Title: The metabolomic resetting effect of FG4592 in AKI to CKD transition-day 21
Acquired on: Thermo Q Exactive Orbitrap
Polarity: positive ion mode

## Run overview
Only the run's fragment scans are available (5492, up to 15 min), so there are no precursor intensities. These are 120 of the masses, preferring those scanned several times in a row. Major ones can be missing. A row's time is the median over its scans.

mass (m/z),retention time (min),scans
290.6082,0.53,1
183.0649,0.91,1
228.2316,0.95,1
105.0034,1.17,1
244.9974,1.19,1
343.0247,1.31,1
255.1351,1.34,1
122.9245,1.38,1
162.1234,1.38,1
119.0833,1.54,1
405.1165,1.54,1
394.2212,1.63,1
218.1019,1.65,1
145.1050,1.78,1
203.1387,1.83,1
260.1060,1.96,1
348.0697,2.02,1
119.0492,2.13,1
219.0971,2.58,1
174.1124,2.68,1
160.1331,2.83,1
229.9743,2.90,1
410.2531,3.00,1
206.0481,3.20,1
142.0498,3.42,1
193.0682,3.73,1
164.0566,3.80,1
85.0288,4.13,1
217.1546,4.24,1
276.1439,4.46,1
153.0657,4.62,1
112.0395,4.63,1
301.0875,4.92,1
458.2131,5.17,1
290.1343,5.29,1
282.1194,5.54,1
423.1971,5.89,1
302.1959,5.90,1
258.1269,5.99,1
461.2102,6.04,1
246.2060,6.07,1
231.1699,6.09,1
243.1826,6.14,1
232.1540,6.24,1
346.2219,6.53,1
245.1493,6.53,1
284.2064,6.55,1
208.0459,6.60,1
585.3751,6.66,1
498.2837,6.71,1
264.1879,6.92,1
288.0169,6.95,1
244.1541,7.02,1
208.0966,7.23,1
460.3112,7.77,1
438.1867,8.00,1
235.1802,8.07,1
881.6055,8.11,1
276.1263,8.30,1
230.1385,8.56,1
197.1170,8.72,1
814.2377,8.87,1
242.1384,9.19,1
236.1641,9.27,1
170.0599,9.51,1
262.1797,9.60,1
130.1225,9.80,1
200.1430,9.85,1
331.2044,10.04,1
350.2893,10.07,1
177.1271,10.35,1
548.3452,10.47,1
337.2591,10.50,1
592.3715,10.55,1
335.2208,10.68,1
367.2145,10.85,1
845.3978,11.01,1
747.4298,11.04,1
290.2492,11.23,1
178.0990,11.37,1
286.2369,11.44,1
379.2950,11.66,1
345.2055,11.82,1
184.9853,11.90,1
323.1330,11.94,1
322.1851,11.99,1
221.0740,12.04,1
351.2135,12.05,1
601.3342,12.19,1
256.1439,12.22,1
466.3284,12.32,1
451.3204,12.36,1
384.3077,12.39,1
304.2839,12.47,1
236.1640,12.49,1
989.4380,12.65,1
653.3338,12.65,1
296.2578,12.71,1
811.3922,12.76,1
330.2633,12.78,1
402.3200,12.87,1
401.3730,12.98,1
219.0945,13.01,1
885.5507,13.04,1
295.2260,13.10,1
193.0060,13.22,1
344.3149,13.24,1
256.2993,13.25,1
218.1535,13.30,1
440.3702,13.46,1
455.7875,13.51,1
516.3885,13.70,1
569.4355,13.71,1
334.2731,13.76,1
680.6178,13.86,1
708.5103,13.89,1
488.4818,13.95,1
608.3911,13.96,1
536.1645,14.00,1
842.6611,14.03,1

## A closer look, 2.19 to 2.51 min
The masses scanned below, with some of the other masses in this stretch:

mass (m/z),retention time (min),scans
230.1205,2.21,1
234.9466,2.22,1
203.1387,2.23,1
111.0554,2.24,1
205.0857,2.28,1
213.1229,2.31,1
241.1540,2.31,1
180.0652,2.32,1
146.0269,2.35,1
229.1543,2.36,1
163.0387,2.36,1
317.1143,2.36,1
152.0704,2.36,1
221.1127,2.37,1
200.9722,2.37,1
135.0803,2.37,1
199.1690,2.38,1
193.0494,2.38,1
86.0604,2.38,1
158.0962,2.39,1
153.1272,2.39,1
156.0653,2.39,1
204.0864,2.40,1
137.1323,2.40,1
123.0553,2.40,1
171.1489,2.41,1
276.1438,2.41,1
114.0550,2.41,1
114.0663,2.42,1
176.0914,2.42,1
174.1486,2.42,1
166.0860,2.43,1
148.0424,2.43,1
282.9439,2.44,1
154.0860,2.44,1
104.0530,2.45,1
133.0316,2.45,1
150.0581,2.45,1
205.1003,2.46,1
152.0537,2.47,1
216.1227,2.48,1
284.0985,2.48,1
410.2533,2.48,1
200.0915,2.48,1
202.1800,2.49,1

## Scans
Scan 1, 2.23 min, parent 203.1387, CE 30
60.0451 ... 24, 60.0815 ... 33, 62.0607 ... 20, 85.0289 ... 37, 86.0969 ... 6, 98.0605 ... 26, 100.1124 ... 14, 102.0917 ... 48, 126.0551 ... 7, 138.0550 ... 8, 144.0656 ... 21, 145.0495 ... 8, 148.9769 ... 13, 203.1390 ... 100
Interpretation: The ion is C9H19N2O3+. Estimated probability 1.00.
Assigned peaks:
60.0451: C2H6NO+ (C7H13NO2 lost)
60.0815: C3H10N+ (C6H9NO3 lost)
62.0607: C2H8NO+ (C7H11NO2 lost)
85.0289: C4H5O2+ (C5H14N2O lost)
86.0969: C5H12N+ (C4H7NO3 lost)
98.0605: C5H8NO+ (C4H11NO2 lost)
100.1124: C6H14N+ (C3H5NO3 lost)
102.0917: C5H12NO+ (C4H7NO2 lost)
126.0551: C6H8NO2+
144.0656: C6H10NO3+ (C3H9N lost)
203.1390: C9H19N2O3+ precursor

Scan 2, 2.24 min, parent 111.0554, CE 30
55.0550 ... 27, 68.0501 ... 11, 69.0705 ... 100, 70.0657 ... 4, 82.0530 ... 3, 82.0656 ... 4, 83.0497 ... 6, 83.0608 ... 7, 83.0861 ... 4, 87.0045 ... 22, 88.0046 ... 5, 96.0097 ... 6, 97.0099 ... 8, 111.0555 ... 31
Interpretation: Best ion formula, uncertain: C5H7N2O+. The call may need more than this one scan. Much of the strong signal is not assigned to this ion. The spectrum may be mixed.

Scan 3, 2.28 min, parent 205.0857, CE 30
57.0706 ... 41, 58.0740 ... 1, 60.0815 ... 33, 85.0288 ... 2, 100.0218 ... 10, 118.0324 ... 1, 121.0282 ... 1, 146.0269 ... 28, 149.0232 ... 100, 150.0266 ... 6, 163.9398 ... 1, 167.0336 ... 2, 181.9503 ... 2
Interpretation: The ion is C12H13O3+. Estimated probability 0.99.
Possible structures for C12H14O4 [M+H-H2O]+ (probability):
Monobutyl phthalate, CCCCOC(=O)c1ccccc1C(=O)O, p=0.17
something else, p=0.83
Assigned peaks:
57.0706: C4H9+ (C8H4O3 lost)
149.0232: C8H5O3+ (C4H8 lost)

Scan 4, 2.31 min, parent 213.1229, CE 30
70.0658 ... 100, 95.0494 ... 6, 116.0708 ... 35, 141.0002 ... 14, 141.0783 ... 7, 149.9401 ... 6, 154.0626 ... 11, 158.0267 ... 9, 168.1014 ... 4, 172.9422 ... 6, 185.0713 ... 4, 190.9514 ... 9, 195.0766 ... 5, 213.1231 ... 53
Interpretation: C10H17N2O3+; most likely C10H16N2O3 as [M+H]+. No structure assigned. Estimated probability 0.97. Likely class: Carboxylic acids and derivatives.
Possible structures for C10H16N2O3 [M+H]+ (probability):
Pro-Pro, O=C(O)C1CCCN1C(=O)C1CCCN1, p=0.24
1-(2-aminopent-4-enoyl)pyrrolidine-2-carboxylic acid, C=CCC(N)C(=O)N1CCCC1C(=O)O, p=0.06
something else, p=0.70
Assigned peaks:
70.0658: C4H8N+ (C6H9NO3 lost)
95.0494: C6H7O+ (C4H10N2O2 lost)
116.0708: C5H10NO2+ (C5H7NO lost)
154.0626: C8H10O3+•
213.1231: C10H17N2O3+ precursor

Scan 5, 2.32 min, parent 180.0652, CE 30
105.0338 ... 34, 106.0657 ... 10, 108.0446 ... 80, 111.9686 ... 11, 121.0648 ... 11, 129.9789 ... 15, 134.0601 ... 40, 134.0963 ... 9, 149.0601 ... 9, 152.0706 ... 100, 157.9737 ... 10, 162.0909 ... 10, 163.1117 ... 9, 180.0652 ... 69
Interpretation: C9H10NO3+; most likely C9H9NO3 as [M+H]+. No structure assigned. Estimated probability 0.75.
Possible structures for C9H9NO3 [M+H]+ (probability):
Hippuric acid, O=C(O)CNC(=O)c1ccccc1, p=0.10
CC1C(=O)OCc2ccc(C=O)n21, p=0.10
N-(3,4-dihydroxyphenyl)prop-2-enamide, C=CC(=O)Nc1ccc(O)c(O)c1, p=0.04
something else, p=0.76
Assigned peaks:
105.0338: C7H5O+ (C2H5NO2 lost)
106.0657: C7H8N+ (C2H2O3 lost)
108.0446: C6H6NO+ (C3H4O2 lost)
121.0648: C8H9O+ (CHNO2 lost)
134.0601: C8H8NO+ (CH2O2 lost)
152.0706: C8H10NO2+ (CO lost)
180.0652: C9H10NO3+ precursor

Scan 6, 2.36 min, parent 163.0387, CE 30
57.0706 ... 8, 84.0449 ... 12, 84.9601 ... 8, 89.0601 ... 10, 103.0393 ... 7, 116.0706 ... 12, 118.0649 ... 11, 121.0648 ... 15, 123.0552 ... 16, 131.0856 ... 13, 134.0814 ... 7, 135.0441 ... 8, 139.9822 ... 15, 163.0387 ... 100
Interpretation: Precursor loses CO to 135.0441. Fragments with one fitting formula: 116.0706 C5H10NO2+, 89.0601 C4H9O2+, 84.0449 C4H6NO+. Possible markers: 89.0601 (polyethylene glycol unit), 84.0449 (glutamate or glutamine fragment). The spectrum may be mixed.

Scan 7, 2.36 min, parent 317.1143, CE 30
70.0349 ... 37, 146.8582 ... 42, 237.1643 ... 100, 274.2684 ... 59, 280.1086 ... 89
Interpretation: The ion is C16H22KO4+. This ion alone may not settle the call. Much of the strong signal is not assigned to this ion.

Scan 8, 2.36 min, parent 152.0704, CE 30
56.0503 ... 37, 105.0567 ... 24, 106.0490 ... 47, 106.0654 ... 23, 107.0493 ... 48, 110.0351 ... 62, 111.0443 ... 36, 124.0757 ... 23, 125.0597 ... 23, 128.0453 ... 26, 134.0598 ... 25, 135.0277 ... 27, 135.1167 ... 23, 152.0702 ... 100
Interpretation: The ion is C8H10NO2+. Estimated probability 0.99. The spectrum may be mixed.
Assigned peaks:
56.0503: C3H6N+ (C5H4O2 lost)
105.0567: C7H7N+•
106.0654: C7H8N+ (CH2O2 lost)
107.0493: C7H7O+ (CH3NO lost)
111.0443: C6H7O2+ (C2H3N lost)
124.0757: C7H10NO+ (CO lost)
125.0597: C7H9O2+ (HCN lost)
134.0598: C8H8NO+ (H2O lost)
152.0702: C8H10NO2+ precursor

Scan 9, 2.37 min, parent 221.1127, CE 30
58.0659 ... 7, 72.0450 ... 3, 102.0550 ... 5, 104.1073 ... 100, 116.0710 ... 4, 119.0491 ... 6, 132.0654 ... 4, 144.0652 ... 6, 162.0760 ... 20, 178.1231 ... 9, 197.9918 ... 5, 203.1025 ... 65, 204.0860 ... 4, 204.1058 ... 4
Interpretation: C8H17N2O5+; most likely C8H16N2O5 as [M+H]+. No structure assigned. Estimated probability 0.85.
Possible structures for C8H16N2O5 [M+H]+ (probability):
5-amino-2-(2,3-dihydroxypropylamino)-5-oxopentanoic acid, NC(=O)CCC(NCC(O)CO)C(=O)O, p=0.08
CC(NC(CCC(N)=O)C(=O)O)C(O)O, p=0.06
something else, p=0.86
Assigned peaks:
58.0659: C3H8N+ (C5H9NO5 lost)
102.0550: C4H8NO2+ (C4H9NO3 lost)
104.1073: C5H14NO+ (C3H3NO4 lost)
116.0710: C5H10NO2+ (C3H7NO3 lost)
132.0654: C5H10NO3+ (C3H7NO2 lost)
144.0652: C6H10NO3+ (C2H7NO2 lost)
162.0760: C6H12NO4+ (C2H5NO lost)
203.1025: C8H15N2O4+ (H2O lost)

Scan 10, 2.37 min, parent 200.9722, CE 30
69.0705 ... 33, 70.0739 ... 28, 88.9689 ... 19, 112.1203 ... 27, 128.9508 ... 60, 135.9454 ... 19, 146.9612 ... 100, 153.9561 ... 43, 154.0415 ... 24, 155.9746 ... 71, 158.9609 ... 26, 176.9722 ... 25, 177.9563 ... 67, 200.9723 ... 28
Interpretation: Reads as inorganic or metal-containing ion. Estimated probability 0.80.

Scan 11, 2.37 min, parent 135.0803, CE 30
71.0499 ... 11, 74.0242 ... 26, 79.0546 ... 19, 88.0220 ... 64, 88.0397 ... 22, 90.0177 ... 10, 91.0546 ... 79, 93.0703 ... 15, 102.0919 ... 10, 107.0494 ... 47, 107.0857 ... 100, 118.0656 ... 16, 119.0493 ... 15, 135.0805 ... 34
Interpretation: C9H11O+; most likely C9H10O as [M+H]+. No structure assigned. Estimated probability 0.77. The spectrum may be mixed.
Assigned peaks:
71.0499: C4H7O+ (C5H4 lost)
79.0546: C6H7+ (C3H4O lost)
91.0546: C7H7+ (C2H4O lost)
93.0703: C7H9+ (C2H2O lost)
107.0494: C7H7O+ (C2H4 lost)
107.0857: C8H11+ (CO lost)
119.0493: C8H7O+ (CH4 lost)
135.0805: C9H11O+ precursor

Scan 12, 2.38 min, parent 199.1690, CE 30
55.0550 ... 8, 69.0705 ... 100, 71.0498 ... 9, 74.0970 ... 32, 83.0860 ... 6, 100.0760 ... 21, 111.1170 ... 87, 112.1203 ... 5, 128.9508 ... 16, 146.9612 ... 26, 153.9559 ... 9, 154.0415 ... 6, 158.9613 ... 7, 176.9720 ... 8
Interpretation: The ion is C12H23O2+. A better scan would help confirm this. Estimated probability 0.94.
Assigned peaks:
55.0550: C4H7+ (C8H16O2 lost)
69.0705: C5H9+ (C7H14O2 lost)
71.0498: C4H7O+ (C8H16O lost)
83.0860: C6H11+ (C6H12O2 lost)
111.1170: C8H15+ (C4H8O2 lost)

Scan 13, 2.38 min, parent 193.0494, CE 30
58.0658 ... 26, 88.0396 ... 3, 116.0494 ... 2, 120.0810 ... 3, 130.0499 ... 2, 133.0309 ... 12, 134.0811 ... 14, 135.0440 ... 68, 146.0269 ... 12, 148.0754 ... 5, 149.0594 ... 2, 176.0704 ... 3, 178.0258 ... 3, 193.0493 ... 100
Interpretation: C10H9O4+; most likely C10H8O4 as [M+H]+. No structure assigned. Estimated probability 0.73.
Assigned peaks:
135.0440: C8H7O2+ (C2H2O2 lost)
193.0493: C10H9O4+ precursor

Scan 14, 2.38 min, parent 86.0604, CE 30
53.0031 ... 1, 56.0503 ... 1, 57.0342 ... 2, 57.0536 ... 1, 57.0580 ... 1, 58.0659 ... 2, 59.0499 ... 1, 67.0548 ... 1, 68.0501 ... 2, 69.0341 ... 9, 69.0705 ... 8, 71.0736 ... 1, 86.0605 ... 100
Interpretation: Precursor loses NH3 to 69.0341, H2O to 68.0501, CO to 58.0659, CH2O to 56.0503. Fragments with one fitting formula: 69.0341 C4H5O+, 68.0501 C4H6N+.

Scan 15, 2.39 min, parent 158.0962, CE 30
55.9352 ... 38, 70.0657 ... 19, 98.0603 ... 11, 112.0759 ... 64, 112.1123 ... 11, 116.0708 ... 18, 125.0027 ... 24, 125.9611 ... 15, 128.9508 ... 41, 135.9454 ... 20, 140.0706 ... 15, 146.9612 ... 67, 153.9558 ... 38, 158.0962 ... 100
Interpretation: Fragments with one fitting formula: 70.0657 C4H8N+. Possible markers: 70.0657 (proline immonium). The spectrum may be mixed.

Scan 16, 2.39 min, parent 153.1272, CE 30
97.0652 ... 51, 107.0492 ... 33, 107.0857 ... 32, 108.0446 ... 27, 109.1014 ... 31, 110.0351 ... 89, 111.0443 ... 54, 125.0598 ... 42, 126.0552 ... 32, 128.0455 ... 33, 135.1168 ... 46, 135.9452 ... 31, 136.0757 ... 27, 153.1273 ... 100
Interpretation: The ion is C10H17O+. The spectrum may be mixed.

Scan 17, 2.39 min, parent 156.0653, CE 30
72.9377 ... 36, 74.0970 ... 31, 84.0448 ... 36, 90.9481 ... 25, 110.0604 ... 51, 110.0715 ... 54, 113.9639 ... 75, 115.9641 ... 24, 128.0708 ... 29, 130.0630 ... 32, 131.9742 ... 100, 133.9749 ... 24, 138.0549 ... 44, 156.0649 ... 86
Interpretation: The ion is C7H10NO3+. This ion alone may not settle the call. The spectrum may be mixed.

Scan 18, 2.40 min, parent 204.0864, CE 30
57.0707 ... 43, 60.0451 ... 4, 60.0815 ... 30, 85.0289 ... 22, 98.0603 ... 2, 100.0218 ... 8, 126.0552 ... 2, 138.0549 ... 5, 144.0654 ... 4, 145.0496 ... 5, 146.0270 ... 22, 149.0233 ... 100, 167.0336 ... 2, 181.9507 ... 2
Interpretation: The ion is C8H14NO5+. This ion alone may not settle the call. Much of the strong signal is not assigned to this ion. The spectrum may be mixed.

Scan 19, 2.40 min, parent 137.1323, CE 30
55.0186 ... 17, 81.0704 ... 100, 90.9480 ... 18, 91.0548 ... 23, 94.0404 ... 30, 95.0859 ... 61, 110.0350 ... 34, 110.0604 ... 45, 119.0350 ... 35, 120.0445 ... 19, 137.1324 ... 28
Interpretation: The ion is C10H17+. The spectrum may be mixed.

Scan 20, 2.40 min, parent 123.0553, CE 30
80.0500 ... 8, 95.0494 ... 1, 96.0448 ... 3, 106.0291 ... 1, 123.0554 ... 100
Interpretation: C6H6N2O, seen as [M+H]+; assigned to Nicotinamide, NC(=O)c1cccnc1. Estimated probability 0.91. Likely class: Pyridines and derivatives.
Possible structures for C6H6N2O [M+H]+ (probability):
Nicotinamide, NC(=O)c1cccnc1, p=0.91
something else, p=0.09
Assigned peaks:
80.0500: C5H6N+ (HNCO lost)
96.0448: C5H6NO+ (HCN lost)
106.0291: C6H4NO+ (NH3 lost)
123.0554: C6H7N2O+ precursor

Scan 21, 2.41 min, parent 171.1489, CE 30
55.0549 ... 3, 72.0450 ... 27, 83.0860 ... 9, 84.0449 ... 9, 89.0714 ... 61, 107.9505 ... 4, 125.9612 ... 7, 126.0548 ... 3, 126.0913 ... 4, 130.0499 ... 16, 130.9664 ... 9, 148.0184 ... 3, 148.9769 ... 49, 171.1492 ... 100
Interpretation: Best ion formula, uncertain: C9H19N2O+. Estimated probability 0.66.
Possible structures for C9H18N2O [M+H]+ (probability):
3-Cyclohexyl-1,1-dimethylurea, CN(C)C(=O)NC1CCCCC1, p=0.40
something else, p=0.60
Assigned peaks:
55.0549: C4H7+ (C5H12N2O lost)
72.0450: C3H6NO+ (C6H13N lost)
83.0860: C6H11+ (C3H8N2O lost)
84.0449: C4H6NO+ (C5H13N lost)
89.0714: C3H9N2O+ (C6H10 lost)
126.0913: C7H12NO+ (C2H7N lost)
171.1492: C9H19N2O+ precursor

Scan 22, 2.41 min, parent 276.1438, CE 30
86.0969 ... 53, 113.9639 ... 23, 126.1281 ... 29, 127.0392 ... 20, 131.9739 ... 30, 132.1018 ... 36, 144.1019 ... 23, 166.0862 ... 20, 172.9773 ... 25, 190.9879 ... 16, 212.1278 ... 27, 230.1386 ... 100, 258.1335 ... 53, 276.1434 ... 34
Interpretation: The ion is C12H22NO6+. Estimated probability 0.98. Likely class: Carboxylic acids and derivatives.
Assigned peaks:
86.0969: C5H12N+ (C7H10O6 lost)
126.1281: C8H16N+ (C4H6O6 lost)
127.0392: C6H7O3+ (C6H15NO3 lost)
132.1018: C6H14NO2+ (C6H8O4 lost)
144.1019: C7H14NO2+ (C5H8O4 lost)
166.0862: C9H12NO2+
212.1278: C11H18NO3+ (CH2O2 + H2O lost)
230.1386: C11H20NO4+ (CH2O2 lost)
258.1335: C12H20NO5+ (H2O lost)
276.1434: C12H22NO6+ precursor

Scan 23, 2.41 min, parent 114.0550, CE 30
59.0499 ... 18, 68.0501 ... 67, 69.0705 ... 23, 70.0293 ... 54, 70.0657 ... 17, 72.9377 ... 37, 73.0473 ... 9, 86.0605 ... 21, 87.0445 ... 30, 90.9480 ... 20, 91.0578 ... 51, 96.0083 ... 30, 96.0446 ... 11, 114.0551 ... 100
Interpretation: C5H8NO2+; most likely C5H7NO2 as [M+H]+. No structure assigned. Estimated probability 0.78. The spectrum may be mixed.
Assigned peaks:
59.0499: C3H7O+ (C2HNO lost)
68.0501: C4H6N+ (CH2O2 lost)
70.0293: C3H4NO+ (C2H4O lost)
70.0657: C4H8N+ (CO2 lost)
86.0605: C4H8NO+ (CO lost)
87.0445: C4H7O2+ (HCN lost)
96.0446: C5H6NO+ (H2O lost)
114.0551: C5H8NO2+ precursor

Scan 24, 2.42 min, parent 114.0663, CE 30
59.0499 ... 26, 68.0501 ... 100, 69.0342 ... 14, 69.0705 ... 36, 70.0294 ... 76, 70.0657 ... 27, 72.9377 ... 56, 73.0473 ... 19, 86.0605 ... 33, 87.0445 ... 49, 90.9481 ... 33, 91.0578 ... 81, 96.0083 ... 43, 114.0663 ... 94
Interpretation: Best ion formula, uncertain: C4H8N3O+. This ion alone may not settle the call. The spectrum may be mixed.

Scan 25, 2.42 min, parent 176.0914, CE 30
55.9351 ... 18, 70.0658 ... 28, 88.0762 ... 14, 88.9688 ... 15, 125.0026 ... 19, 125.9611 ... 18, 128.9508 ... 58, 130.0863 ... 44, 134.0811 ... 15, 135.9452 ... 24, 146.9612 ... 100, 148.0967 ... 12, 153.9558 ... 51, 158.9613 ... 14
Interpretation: C7H14NO4+; most likely C7H13NO4 as [M+H]+. No structure assigned. Much of the strong signal is not assigned to this ion. The spectrum may be mixed.

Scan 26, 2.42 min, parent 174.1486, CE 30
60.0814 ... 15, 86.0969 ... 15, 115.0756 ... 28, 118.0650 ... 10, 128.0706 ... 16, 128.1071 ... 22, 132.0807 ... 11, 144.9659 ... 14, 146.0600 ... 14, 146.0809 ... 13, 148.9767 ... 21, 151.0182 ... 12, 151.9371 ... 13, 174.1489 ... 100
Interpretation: The ion is C9H20NO2+. The spectrum may be mixed.

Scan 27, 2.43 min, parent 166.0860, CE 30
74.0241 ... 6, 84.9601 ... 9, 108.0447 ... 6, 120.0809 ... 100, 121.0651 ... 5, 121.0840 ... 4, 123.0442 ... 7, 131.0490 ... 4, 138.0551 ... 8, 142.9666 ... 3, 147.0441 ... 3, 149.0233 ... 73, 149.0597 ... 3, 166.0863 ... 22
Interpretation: Tentatively Phenylalanine, NC(Cc1ccccc1)C(=O)O or a related isomer (C9H11NO2, [M+H]+). Estimated probability 0.54.
Possible structures for C9H11NO2 [M+H]+ (probability):
Phenylalanine, NC(Cc1ccccc1)C(=O)O, p=0.42
something else, p=0.58
Assigned peaks:
74.0241: C2H4NO2+ (C7H8 lost)
108.0447: C6H6NO+ (C3H6O lost)
120.0809: C8H10N+ (CH2O2 lost)
121.0651: C8H9O+ (CH3NO lost)
123.0442: C7H7O2+ (C2H5N lost)
138.0551: C7H8NO2+ (C2H4 lost)
166.0863: C9H12NO2+ precursor

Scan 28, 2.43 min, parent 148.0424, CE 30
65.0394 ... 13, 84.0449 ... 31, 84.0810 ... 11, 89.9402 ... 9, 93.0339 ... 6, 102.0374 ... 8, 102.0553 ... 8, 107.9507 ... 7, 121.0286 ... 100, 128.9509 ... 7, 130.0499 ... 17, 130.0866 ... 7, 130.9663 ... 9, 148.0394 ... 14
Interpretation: Fragments with one fitting formula: 102.0553 C4H8NO2+, 84.0810 C5H10N+, 84.0449 C4H6NO+. Possible markers: 84.0449 (glutamate or glutamine fragment). The spectrum may be mixed.

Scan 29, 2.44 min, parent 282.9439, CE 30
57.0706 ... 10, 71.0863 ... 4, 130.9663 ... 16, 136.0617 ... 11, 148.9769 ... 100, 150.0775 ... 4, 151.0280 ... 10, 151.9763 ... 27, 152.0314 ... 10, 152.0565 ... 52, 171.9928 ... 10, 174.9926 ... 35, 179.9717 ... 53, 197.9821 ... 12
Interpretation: Probably not a sample metabolite as such: iron adduct ion, FeC5H9NO7S+. Estimated probability 0.69.

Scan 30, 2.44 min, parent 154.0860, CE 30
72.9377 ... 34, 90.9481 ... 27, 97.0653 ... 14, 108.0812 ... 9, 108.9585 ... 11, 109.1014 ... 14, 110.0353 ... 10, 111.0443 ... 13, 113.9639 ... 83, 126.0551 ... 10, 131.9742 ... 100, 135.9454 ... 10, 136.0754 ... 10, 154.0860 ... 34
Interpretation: Best ion formula, uncertain: C8H12NO2+. Much of the strong signal is not assigned to this ion. The spectrum may be mixed.

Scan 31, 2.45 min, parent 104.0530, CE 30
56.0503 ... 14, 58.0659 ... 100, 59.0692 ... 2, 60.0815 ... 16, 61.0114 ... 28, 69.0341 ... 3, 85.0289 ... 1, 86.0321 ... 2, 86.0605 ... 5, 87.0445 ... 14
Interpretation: The ion is C4H10NS+. May be an in-source fragment. Estimated probability 1.00.
Assigned peaks:
56.0503: C3H6N+ (CH4S lost)
58.0659: C3H8N+ (CH2S lost)
60.0815: C3H10N+ (CS lost)
61.0114: C2H5S+ (C2H5N lost)

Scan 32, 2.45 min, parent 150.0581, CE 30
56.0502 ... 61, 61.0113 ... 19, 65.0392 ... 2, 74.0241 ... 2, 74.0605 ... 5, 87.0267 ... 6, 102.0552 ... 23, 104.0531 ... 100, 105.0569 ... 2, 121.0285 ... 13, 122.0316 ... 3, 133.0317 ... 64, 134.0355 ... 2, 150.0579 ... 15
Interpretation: [M+H]+, C5H11NO2S, NC(CCSC)C(=O)O, Methionine [level 2] A positional isomer or stereoisomer could give the same spectrum.
Assigned peaks:
56.0502: C3H6N+ (C2H6O2S lost)
61.0113: C2H5S+ (C3H7NO2 lost)
74.0241: C2H4NO2+ (C3H8S lost)
74.0605: C3H8NO+ (C2H4OS lost)
87.0267: C4H7S+ (CH5NO2 lost)
102.0552: C4H8NO2+ (CH4S lost)
104.0531: C4H10NS+ (CH2O2 lost)
133.0317: C5H9O2S+ (NH3 lost)
150.0579: C5H12NO2S+ precursor

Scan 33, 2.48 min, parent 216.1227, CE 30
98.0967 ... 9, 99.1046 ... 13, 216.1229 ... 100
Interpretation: The ion is C10H18NO4+. Estimated probability 0.99.
Assigned peaks:
98.0967: C6H12N+ (C4H6O4 lost)
216.1229: C10H18NO4+ precursor

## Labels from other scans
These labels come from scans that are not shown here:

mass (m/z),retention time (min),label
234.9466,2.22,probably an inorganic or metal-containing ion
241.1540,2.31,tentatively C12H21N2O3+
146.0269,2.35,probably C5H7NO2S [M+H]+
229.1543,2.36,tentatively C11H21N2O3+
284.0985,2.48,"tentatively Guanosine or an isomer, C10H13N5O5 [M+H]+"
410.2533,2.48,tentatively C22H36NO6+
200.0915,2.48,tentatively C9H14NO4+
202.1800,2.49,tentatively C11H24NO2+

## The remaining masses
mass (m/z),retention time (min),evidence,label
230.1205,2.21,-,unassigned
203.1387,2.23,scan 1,C9H19N2O3+
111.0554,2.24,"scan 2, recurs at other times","tentatively C5H7N2O+ (the spectrum may be mixed) (perhaps background, or a peak's tail)"
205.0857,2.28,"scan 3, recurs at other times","C12H13O3+ (perhaps background, or a peak's tail)"
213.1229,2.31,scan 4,probably C10H16N2O3 [M+H]+
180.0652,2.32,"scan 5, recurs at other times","probably C9H9NO3 [M+H]+ (perhaps background, or a peak's tail)"
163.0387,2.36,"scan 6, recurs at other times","unassigned (perhaps background, or a peak's tail)"
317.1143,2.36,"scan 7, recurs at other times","probably C16H22KO4+ (the spectrum may be mixed) (perhaps background, or a peak's tail)"
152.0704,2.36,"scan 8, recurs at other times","C8H10NO2+ (the spectrum may be mixed) (perhaps background, or a peak's tail)"
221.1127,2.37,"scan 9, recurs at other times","probably C8H16N2O5 [M+H]+ (perhaps background, or a peak's tail)"
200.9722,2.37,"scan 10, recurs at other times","probably an inorganic or metal-containing ion (perhaps background, or a peak's tail)"
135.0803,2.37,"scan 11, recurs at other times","probably C9H10O [M+H]+ (the spectrum may be mixed) (perhaps background, or a peak's tail)"
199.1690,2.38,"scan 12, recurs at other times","probably C12H23O2+ (perhaps background, or a peak's tail)"
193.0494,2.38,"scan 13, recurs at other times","probably C10H8O4 [M+H]+ (perhaps background, or a peak's tail)"
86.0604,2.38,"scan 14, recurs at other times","unassigned (perhaps background, or a peak's tail)"
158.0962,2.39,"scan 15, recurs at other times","unassigned (perhaps background, or a peak's tail)"
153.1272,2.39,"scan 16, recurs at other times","probably C10H17O+ (the spectrum may be mixed) (perhaps background, or a peak's tail)"
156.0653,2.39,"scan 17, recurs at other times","probably C7H10NO3+ (the spectrum may be mixed) (perhaps background, or a peak's tail)"
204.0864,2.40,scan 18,probably C8H14NO5+ (the spectrum may be mixed)
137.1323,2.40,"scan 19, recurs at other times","probably C10H17+ (the spectrum may be mixed) (perhaps background, or a peak's tail)"
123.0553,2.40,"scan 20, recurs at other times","Nicotinamide, C6H6N2O [M+H]+ (perhaps background, or a peak's tail)"
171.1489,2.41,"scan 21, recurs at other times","tentatively C9H19N2O+ (perhaps background, or a peak's tail)"
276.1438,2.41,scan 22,C12H22NO6+
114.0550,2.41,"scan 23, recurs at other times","probably C5H7NO2 [M+H]+ (the spectrum may be mixed) (perhaps background, or a peak's tail)"
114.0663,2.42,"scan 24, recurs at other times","tentatively C4H8N3O+ (the spectrum may be mixed) (perhaps background, or a peak's tail)"
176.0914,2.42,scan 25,probably C7H13NO4 [M+H]+ (the spectrum may be mixed)
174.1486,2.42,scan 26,probably C9H20NO2+ (the spectrum may be mixed)
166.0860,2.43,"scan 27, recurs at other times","tentatively Phenylalanine or an isomer, C9H11NO2 [M+H]+ (perhaps background, or a peak's tail)"
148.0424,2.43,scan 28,unassigned
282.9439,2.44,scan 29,probably an iron adduct ion
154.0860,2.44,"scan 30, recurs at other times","tentatively C8H12NO2+ (the spectrum may be mixed) (perhaps background, or a peak's tail)"
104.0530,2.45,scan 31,C4H10NS+
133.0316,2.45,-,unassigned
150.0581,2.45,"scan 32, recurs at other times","putatively Methionine, C5H11NO2S [M+H]+ (perhaps background, or a peak's tail)"
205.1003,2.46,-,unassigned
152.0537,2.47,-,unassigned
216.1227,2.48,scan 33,C10H18NO4+